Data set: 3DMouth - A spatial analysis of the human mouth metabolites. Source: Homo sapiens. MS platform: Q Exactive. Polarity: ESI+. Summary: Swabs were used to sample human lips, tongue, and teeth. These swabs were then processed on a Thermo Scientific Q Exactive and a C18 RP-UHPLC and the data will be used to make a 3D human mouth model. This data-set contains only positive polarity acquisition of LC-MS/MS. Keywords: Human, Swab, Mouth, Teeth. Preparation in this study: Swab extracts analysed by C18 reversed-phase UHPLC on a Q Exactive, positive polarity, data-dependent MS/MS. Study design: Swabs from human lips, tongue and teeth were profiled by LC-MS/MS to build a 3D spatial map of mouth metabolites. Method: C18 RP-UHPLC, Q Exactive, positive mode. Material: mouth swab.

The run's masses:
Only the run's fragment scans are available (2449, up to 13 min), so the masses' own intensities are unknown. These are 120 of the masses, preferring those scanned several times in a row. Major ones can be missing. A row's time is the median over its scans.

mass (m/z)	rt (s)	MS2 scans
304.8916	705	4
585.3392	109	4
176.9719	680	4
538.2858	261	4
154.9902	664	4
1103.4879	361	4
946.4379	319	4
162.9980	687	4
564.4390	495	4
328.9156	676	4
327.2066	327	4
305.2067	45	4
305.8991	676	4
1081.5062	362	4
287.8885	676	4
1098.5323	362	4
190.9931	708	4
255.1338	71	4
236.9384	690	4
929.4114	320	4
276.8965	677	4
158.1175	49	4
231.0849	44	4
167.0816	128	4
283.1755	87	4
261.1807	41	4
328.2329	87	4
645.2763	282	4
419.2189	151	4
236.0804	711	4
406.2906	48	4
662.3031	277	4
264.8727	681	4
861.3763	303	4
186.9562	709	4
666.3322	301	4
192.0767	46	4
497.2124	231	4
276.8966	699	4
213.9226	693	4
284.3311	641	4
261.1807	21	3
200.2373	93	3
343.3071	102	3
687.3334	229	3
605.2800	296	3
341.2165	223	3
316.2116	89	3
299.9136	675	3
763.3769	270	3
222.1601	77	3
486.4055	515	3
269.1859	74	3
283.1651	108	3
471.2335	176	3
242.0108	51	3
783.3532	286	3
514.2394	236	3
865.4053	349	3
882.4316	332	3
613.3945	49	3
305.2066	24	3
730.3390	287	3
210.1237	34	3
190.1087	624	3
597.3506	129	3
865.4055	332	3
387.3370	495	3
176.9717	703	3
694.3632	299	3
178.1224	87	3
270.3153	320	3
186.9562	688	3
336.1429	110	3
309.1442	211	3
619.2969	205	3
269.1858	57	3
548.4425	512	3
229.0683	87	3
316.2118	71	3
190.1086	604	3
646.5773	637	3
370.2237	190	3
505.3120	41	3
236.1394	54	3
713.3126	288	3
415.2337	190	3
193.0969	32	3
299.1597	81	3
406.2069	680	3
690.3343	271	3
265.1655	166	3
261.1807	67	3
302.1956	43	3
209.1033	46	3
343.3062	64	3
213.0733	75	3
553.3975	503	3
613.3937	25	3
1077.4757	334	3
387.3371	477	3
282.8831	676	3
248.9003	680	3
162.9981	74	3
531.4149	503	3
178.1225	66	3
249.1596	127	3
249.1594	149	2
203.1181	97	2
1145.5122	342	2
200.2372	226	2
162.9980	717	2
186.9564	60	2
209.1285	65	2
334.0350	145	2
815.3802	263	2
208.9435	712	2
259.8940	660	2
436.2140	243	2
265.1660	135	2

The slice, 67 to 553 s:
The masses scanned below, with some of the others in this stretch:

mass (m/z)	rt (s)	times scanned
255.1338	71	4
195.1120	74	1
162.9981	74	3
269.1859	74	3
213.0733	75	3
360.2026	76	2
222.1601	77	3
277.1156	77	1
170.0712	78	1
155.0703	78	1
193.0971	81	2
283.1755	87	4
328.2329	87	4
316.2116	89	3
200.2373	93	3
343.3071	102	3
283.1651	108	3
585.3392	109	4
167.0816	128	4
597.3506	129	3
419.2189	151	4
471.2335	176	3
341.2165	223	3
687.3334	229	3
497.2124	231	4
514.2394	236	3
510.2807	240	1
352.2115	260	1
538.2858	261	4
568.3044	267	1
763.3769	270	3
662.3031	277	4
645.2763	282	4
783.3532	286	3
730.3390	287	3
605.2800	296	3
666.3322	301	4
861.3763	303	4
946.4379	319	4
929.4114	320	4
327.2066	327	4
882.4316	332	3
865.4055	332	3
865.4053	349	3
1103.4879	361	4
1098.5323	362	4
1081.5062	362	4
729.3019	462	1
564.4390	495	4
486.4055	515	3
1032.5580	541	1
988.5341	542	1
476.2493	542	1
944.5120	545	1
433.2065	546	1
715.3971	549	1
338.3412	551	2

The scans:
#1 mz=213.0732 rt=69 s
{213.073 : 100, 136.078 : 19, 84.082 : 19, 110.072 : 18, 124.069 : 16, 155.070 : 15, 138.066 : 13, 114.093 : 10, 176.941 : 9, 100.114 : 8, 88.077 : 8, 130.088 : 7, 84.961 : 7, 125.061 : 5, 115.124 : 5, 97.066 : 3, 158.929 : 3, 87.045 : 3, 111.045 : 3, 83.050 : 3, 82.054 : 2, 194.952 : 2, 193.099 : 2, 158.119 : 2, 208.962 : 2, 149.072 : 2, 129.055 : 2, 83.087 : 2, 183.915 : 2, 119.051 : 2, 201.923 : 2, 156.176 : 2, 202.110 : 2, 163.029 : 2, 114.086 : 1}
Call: Low-mass fragments fit 87.045 C4H7O2+, 83.087 C6H11+.

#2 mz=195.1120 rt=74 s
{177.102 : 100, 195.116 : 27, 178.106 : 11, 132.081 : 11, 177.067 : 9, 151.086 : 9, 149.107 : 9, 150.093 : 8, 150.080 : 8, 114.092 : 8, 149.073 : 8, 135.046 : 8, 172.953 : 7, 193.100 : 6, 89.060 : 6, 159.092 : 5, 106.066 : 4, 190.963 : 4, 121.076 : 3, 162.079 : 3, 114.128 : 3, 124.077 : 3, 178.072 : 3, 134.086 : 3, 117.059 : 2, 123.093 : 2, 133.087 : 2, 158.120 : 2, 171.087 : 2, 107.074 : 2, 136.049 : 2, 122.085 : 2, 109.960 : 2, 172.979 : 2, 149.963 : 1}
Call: Tentative composition C10H15N2O2+. Another ion of the same compound would help confirm this. (p = 0.81).
Peaks:
106.066: C7H8N+ (C3H7NO2 lost)
114.092: C6H12NO+ (C4H3NO lost)
132.081: C9H10N+ (CH5NO2 lost)
135.046: C8H7O2+ (C2H8N2 lost)
149.073: C8H9N2O+ (C2H6O lost)
149.107: C9H13N2+ (CH2O2 lost)
150.093: C9H12NO+ (CH3NO lost)
151.086: C8H11N2O+ (C2H4O lost)
159.092: C10H11N2+ (2 H2O lost)
177.102: C10H13N2O+ (H2O lost)
195.116: precursor

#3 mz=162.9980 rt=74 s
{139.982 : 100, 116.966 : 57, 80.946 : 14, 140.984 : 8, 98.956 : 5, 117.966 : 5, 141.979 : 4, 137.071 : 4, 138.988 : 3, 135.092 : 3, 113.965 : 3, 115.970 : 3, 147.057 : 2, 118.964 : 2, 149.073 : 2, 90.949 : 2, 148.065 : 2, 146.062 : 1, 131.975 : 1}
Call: Likely inorganic or metal-containing ion. (p = 0.80)

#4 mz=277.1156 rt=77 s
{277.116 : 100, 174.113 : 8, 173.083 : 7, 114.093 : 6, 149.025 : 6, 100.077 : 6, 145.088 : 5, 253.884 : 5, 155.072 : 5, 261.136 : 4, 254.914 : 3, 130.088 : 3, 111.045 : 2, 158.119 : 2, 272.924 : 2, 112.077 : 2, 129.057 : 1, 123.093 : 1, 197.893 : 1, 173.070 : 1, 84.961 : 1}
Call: C12H18N2NaO4+; most likely C12H18N2O4 as [M+Na]+. No structure assigned. Another ion of the same compound would help confirm this. (p = 0.88).
Peaks:
100.077: C5H10NO+
111.045: C6H7O2+
112.077: C6H10NO+
114.093: C6H12NO+
123.093: C7H11N2+
129.057: C6H9O3+
130.088: C6H12NO2+
145.088: C7H13O3+
149.025: C8H5O3+
158.119: C8H16NO2+
174.113: C8H16NO3+
277.116: precursor

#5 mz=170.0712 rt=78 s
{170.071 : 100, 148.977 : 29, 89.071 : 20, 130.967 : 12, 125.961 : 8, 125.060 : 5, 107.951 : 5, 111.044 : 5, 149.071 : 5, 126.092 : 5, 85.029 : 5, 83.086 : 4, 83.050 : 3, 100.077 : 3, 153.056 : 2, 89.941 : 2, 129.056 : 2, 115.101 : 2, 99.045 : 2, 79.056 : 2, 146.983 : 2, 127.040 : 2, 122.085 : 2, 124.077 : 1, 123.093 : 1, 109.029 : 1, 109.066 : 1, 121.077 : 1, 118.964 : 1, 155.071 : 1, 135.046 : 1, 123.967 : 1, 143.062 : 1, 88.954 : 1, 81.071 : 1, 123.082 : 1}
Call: Low-mass fragments fit 89.071 C3H9N2O+, 79.056 C6H7+.

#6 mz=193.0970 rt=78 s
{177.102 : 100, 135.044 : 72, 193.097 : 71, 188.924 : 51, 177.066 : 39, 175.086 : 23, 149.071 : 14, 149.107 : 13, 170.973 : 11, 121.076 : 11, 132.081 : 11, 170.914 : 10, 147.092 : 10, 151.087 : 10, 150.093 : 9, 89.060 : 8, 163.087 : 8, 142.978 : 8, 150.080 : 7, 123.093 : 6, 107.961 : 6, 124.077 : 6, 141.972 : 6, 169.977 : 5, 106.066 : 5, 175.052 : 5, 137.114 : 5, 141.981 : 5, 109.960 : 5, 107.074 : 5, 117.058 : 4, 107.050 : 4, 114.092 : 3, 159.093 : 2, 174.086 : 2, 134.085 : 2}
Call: Ion formula C10H13N2O2+; adduct and structure open. (p = 0.97).
Peaks:
106.066: C7H8N+ (C3H5NO2 lost)
121.076: C7H9N2+ (C3H4O2 lost)
123.093: C7H11N2+ (C3H2O2 lost)
124.077: C7H10NO+ (C3H3NO lost)
132.081: C9H10N+ (CH3NO2 lost)
135.044: C8H7O2+ (C2H6N2 lost)
147.092: C9H11N2+ (CH2O2 lost)
149.071: C8H9N2O+ (C2H4O lost)
149.107: C9H13N2+ (CO2 lost)
150.093: C9H12NO+ (HNCO lost)
151.087: C8H11N2O+ (C2H2O lost)
163.087: C9H11N2O+ (CH2O lost)
175.086: C10H11N2O+ (H2O lost)
177.066: C9H9N2O2+ (CH4 lost)
193.097: precursor

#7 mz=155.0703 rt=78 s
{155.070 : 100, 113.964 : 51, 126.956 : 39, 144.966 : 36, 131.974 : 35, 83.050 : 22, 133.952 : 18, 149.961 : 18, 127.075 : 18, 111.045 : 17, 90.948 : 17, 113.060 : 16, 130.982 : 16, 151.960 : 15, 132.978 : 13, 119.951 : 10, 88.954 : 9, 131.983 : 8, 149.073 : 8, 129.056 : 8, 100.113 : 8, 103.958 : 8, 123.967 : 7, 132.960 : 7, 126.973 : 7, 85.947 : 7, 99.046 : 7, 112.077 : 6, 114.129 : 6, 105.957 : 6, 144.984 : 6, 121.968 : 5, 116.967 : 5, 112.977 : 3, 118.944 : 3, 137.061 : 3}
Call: Tentative composition C8H11O3+. A better scan would help confirm this. Much of the strong signal is not assigned to this ion.

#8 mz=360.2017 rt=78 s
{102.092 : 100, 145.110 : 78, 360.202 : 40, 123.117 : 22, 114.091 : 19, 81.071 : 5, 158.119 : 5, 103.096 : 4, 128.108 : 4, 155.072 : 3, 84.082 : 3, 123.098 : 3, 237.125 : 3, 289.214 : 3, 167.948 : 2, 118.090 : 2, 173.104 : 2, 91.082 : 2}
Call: C17H30NO7+; most likely C17H29NO7 as [M+H]+. No structure assigned. A better scan would help confirm this. (p = 0.85).
Peaks:
81.071: C6H9+
102.092: C5H12NO+
114.091: C6H12NO+
123.117: C9H15+
158.119: C8H16NO2+
360.202: precursor
Candidates for C17H29NO7 [M+H]+, with the chance of each:
CC1(C)CC(OC(=O)CC(CC(=O)O)C(=O)O)CC(C)(C)N1CCO (in silico) 0.11
something else 0.89

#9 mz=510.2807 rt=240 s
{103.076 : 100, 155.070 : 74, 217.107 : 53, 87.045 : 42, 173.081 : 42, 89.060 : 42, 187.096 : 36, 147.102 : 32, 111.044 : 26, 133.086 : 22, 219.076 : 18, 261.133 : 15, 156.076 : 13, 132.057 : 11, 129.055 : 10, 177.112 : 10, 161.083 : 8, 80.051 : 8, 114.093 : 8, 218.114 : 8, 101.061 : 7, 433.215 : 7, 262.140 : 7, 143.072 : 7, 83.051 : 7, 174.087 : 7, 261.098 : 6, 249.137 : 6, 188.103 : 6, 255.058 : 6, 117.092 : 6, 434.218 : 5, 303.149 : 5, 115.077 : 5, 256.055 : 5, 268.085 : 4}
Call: Low-mass fragments fit 89.060 C4H9O2+, 87.045 C4H7O2+, 83.051 C5H7O+, 80.051 C5H6N+.

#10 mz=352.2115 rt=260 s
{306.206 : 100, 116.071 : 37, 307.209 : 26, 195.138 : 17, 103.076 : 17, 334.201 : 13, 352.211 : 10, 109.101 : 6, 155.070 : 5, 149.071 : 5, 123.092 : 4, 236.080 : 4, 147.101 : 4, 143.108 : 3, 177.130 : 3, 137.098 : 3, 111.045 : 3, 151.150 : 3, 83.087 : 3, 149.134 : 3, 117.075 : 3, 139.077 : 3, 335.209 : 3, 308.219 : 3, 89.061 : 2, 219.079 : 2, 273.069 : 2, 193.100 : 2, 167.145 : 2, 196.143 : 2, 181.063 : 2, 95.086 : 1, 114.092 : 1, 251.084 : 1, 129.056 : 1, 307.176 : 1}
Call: C19H30NO5+; most likely C19H29NO5 as [M+H]+. No structure assigned. (p = 0.89).
Peaks:
103.076: C5H11O2+
109.101: C8H13+
116.071: C5H10NO2+
195.138: C12H19O2+
306.206: C18H28NO3+ (CH2O2 lost)
334.201: C19H28NO4+ (H2O lost)
352.211: precursor

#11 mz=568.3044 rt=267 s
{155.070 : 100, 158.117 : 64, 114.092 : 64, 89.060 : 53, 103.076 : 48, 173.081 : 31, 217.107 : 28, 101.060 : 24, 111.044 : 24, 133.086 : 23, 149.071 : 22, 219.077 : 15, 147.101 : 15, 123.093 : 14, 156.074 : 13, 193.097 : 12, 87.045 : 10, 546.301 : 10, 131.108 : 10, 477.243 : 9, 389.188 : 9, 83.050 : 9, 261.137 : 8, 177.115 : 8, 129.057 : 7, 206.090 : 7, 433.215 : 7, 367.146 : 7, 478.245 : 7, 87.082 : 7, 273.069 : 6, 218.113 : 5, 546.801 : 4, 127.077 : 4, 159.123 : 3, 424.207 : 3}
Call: Low-mass fragments fit 123.093 C7H11N2+, 89.060 C4H9O2+, 87.045 C4H7O2+.

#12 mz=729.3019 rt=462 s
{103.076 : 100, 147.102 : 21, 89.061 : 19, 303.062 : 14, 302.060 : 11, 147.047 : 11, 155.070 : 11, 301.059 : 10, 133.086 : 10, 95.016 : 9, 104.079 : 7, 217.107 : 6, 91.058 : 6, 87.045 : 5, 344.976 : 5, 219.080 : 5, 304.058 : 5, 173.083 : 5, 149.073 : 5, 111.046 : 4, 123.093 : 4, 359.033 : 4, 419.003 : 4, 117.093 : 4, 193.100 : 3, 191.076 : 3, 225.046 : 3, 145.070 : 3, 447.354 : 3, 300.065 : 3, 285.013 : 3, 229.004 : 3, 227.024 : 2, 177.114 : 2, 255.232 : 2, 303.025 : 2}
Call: Tentative composition C32H50NaO17+. This spectrum alone may not be enough to confirm it. (p = 0.57).
Peaks:
87.045: C4H7O2+
89.061: C4H9O2+
103.076: C5H11O2+
111.046: C6H7O2+
133.086: C6H13O3+
147.102: C7H15O3+
301.059: C12H13O9+
Candidates for C32H50O17 [M+Na]+, with the chance of each:
CC(O)CC(=O)OC(C)CC(=O)OC(C)CC(=O)OC(C)CC(=O)OC(C)CC(=O)OC(C)CC(=O)OC(C)CC(=O)OC(C)CC(=O)O (in silico) 0.12
something else 0.88

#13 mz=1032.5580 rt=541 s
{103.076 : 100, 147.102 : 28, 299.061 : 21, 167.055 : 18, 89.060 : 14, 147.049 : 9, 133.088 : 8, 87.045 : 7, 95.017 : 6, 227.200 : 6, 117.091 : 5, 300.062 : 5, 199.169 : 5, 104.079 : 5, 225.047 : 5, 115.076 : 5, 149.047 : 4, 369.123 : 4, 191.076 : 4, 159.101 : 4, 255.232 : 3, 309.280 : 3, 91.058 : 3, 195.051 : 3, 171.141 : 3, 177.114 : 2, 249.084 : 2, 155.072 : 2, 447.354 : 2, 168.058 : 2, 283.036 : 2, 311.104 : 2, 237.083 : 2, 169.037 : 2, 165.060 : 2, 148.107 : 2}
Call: Low-mass fragments fit 89.060 C4H9O2+, 87.045 C4H7O2+.

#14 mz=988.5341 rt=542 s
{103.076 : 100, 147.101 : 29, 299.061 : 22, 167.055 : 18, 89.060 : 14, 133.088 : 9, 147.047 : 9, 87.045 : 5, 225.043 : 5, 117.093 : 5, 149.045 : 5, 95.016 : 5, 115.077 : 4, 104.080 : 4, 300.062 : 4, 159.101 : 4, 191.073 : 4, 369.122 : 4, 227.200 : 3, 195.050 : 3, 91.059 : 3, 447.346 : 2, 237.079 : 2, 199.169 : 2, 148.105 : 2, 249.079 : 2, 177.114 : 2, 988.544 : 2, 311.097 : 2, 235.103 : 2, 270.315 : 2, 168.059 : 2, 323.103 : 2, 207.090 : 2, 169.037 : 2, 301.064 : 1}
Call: Low-mass fragments fit 117.093 C6H13O2+, 89.060 C4H9O2+, 87.045 C4H7O2+.

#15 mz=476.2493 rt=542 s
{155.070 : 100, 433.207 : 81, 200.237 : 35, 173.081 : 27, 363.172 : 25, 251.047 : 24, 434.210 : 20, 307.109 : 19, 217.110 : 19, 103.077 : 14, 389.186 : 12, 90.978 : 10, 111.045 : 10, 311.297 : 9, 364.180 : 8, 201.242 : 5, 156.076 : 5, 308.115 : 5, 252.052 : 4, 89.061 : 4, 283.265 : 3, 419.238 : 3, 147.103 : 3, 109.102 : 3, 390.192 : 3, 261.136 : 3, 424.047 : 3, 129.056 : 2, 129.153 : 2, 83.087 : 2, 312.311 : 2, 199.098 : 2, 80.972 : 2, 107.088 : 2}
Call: Tentative composition C23H34N5O6+. This spectrum alone may not be enough to confirm it. (p = 0.55).
Peaks:
103.077: C5H11O2+
111.045: C6H7O2+
217.110: C11H13N4O+
308.115: C15H18NO6+
363.172: C22H23N2O3+
389.186: C19H25N4O5+ (C4H9NO lost)
433.207: C21H29N4O6+ (C2H5N lost)
Candidates for C23H35N5O7 [M+H-H2O]+, with the chance of each:
CC(NC(=O)C(Cc1ccccc1)NC(=O)C(CCCCN)NC(=O)C(N)CCC(=O)O)C(=O)O (in silico) 0.10
something else 0.90

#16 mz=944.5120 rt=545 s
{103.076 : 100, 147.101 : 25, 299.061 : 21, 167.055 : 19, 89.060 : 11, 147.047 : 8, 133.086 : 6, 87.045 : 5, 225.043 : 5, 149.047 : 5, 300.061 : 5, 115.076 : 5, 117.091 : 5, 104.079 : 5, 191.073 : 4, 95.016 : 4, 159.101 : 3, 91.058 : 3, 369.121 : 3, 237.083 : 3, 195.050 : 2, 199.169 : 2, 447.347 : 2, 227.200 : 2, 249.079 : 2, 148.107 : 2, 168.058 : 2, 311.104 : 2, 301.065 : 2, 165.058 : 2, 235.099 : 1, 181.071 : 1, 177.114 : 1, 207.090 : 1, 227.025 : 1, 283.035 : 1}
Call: Low-mass fragments fit 89.060 C4H9O2+, 87.045 C4H7O2+.

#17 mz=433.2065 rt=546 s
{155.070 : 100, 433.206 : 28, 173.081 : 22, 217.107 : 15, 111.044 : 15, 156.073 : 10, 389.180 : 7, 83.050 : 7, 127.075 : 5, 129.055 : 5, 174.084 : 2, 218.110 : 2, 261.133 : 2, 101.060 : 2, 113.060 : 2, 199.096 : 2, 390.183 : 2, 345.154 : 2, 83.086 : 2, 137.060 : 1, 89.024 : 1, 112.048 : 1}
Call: Tentatively 1,4,7,14,17,20-hexaoxacyclohexacosane-8,13,21,26-tetrone, O=C1CCCCC(=O)OCCOCCOC(=O)CCCCC(=O)OCCOCCO1 (C20H32O10, [M+H]+). (p = 0.67). Class: Carboxylic acids and derivatives.
Peaks:
83.050: C5H7O+
111.044: C6H7O2+
127.075: C7H11O2+
129.055: C6H9O3+
217.107: C10H17O5+
389.180: C18H29O9+ (C2H4O lost)
433.206: precursor
Candidates for C20H32O10 [M+H]+, with the chance of each:
1,4,7,14,17,20-hexaoxacyclohexacosane-8,13,21,26-tetrone, O=C1CCCCC(=O)OCCOCCOC(=O)CCCCC(=O)OCCOCCO1 0.67
something else 0.33

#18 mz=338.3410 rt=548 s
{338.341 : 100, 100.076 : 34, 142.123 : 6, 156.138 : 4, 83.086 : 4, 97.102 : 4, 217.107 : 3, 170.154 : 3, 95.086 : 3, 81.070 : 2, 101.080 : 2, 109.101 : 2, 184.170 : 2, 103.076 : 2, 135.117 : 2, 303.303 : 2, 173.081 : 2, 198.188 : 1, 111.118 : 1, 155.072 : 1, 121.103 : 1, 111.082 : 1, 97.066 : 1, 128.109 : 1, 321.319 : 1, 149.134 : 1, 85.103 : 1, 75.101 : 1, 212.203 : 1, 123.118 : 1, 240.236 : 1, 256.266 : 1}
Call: C22H44NO+; most likely C22H43NO as [M+H]+. No structure assigned. (p = 0.88).
Peaks:
81.070: C6H9+
83.086: C6H11+
95.086: C7H11+
97.102: C7H13+
100.076: C5H10NO+
109.101: C8H13+
135.117: C10H15+
142.123: C8H16NO+
156.138: C9H18NO+
170.154: C10H20NO+
184.170: C11H22NO+
198.188: C12H24NO+
303.303: C22H39+ (H2O + NH3 lost)
338.341: precursor

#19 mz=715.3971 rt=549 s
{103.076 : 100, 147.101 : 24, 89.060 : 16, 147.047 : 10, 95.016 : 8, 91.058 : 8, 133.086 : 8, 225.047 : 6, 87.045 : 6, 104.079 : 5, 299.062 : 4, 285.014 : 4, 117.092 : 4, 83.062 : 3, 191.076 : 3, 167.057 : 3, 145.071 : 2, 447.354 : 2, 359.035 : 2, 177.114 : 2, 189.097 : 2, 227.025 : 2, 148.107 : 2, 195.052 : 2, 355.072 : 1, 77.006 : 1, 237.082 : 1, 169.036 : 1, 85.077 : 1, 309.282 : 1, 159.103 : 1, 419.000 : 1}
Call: Low-mass fragments fit 89.060 C4H9O2+, 87.045 C4H7O2+.

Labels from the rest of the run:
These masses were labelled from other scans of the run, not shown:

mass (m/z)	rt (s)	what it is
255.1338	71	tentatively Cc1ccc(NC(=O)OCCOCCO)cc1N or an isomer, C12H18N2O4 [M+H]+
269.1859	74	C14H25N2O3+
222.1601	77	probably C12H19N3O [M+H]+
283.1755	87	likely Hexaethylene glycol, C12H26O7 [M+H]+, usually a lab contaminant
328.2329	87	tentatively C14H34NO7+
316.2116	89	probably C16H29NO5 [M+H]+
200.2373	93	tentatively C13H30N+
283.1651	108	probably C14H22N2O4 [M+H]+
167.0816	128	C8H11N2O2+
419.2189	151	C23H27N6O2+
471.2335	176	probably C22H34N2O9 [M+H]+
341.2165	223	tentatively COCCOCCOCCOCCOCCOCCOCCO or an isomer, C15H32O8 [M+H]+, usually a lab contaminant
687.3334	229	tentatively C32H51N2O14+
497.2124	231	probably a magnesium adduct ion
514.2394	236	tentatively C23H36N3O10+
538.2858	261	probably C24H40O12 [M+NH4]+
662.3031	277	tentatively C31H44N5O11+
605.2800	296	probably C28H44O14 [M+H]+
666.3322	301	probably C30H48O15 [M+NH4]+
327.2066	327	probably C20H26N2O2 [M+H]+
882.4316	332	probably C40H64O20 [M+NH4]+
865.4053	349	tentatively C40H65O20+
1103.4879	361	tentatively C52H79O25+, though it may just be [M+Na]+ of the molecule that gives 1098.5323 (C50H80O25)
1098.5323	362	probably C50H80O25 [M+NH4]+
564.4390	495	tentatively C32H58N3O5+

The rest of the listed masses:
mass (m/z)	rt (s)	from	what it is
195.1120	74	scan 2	tentatively C10H15N2O2+
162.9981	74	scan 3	probably an inorganic or metal-containing ion
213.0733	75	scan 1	unlabelled
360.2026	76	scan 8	probably C17H29NO7 [M+H]+
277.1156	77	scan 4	probably C12H18N2O4 [M+Na]+
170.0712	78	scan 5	unlabelled
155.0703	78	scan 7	tentatively C8H11O3+ (the spectrum may be mixed)
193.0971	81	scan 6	C10H13N2O2+
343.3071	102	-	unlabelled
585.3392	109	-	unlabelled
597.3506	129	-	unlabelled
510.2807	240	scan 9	unlabelled
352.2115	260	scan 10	probably C19H29NO5 [M+H]+
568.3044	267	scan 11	unlabelled
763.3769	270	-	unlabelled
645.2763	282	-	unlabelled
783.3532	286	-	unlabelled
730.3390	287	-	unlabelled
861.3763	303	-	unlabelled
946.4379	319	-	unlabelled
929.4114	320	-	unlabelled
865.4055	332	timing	probably [M+H]+ of the molecule that gives 882.4316 (C40H64O20)
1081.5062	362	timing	probably [M+H]+ of the molecule that gives 1098.5323 (C50H80O25)
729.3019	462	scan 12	tentatively C32H50NaO17+
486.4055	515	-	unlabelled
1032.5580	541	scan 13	unlabelled
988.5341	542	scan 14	unlabelled
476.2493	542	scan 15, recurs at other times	tentatively C23H34N5O6+ (perhaps background, or a peak's tail)
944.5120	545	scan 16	unlabelled
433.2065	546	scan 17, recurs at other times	tentatively 1,4,7,14,17,20-hexaoxacyclohexacosane-8,13,21,26-tetrone, C20H32O10 [M+H]+, usually a lab contaminant (perhaps background, or a peak's tail)
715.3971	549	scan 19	unlabelled
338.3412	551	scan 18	probably C22H43NO [M+H]+

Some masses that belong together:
- At 332 s, 2 masses probably come from one molecule, C40H64O20: 882.4316 [M+NH4]+ and 865.4055 [M+H]+.
- At 362 s, 2 masses probably come from one molecule, C50H80O25: 1098.5323 [M+NH4]+ and 1081.5062 [M+H]+.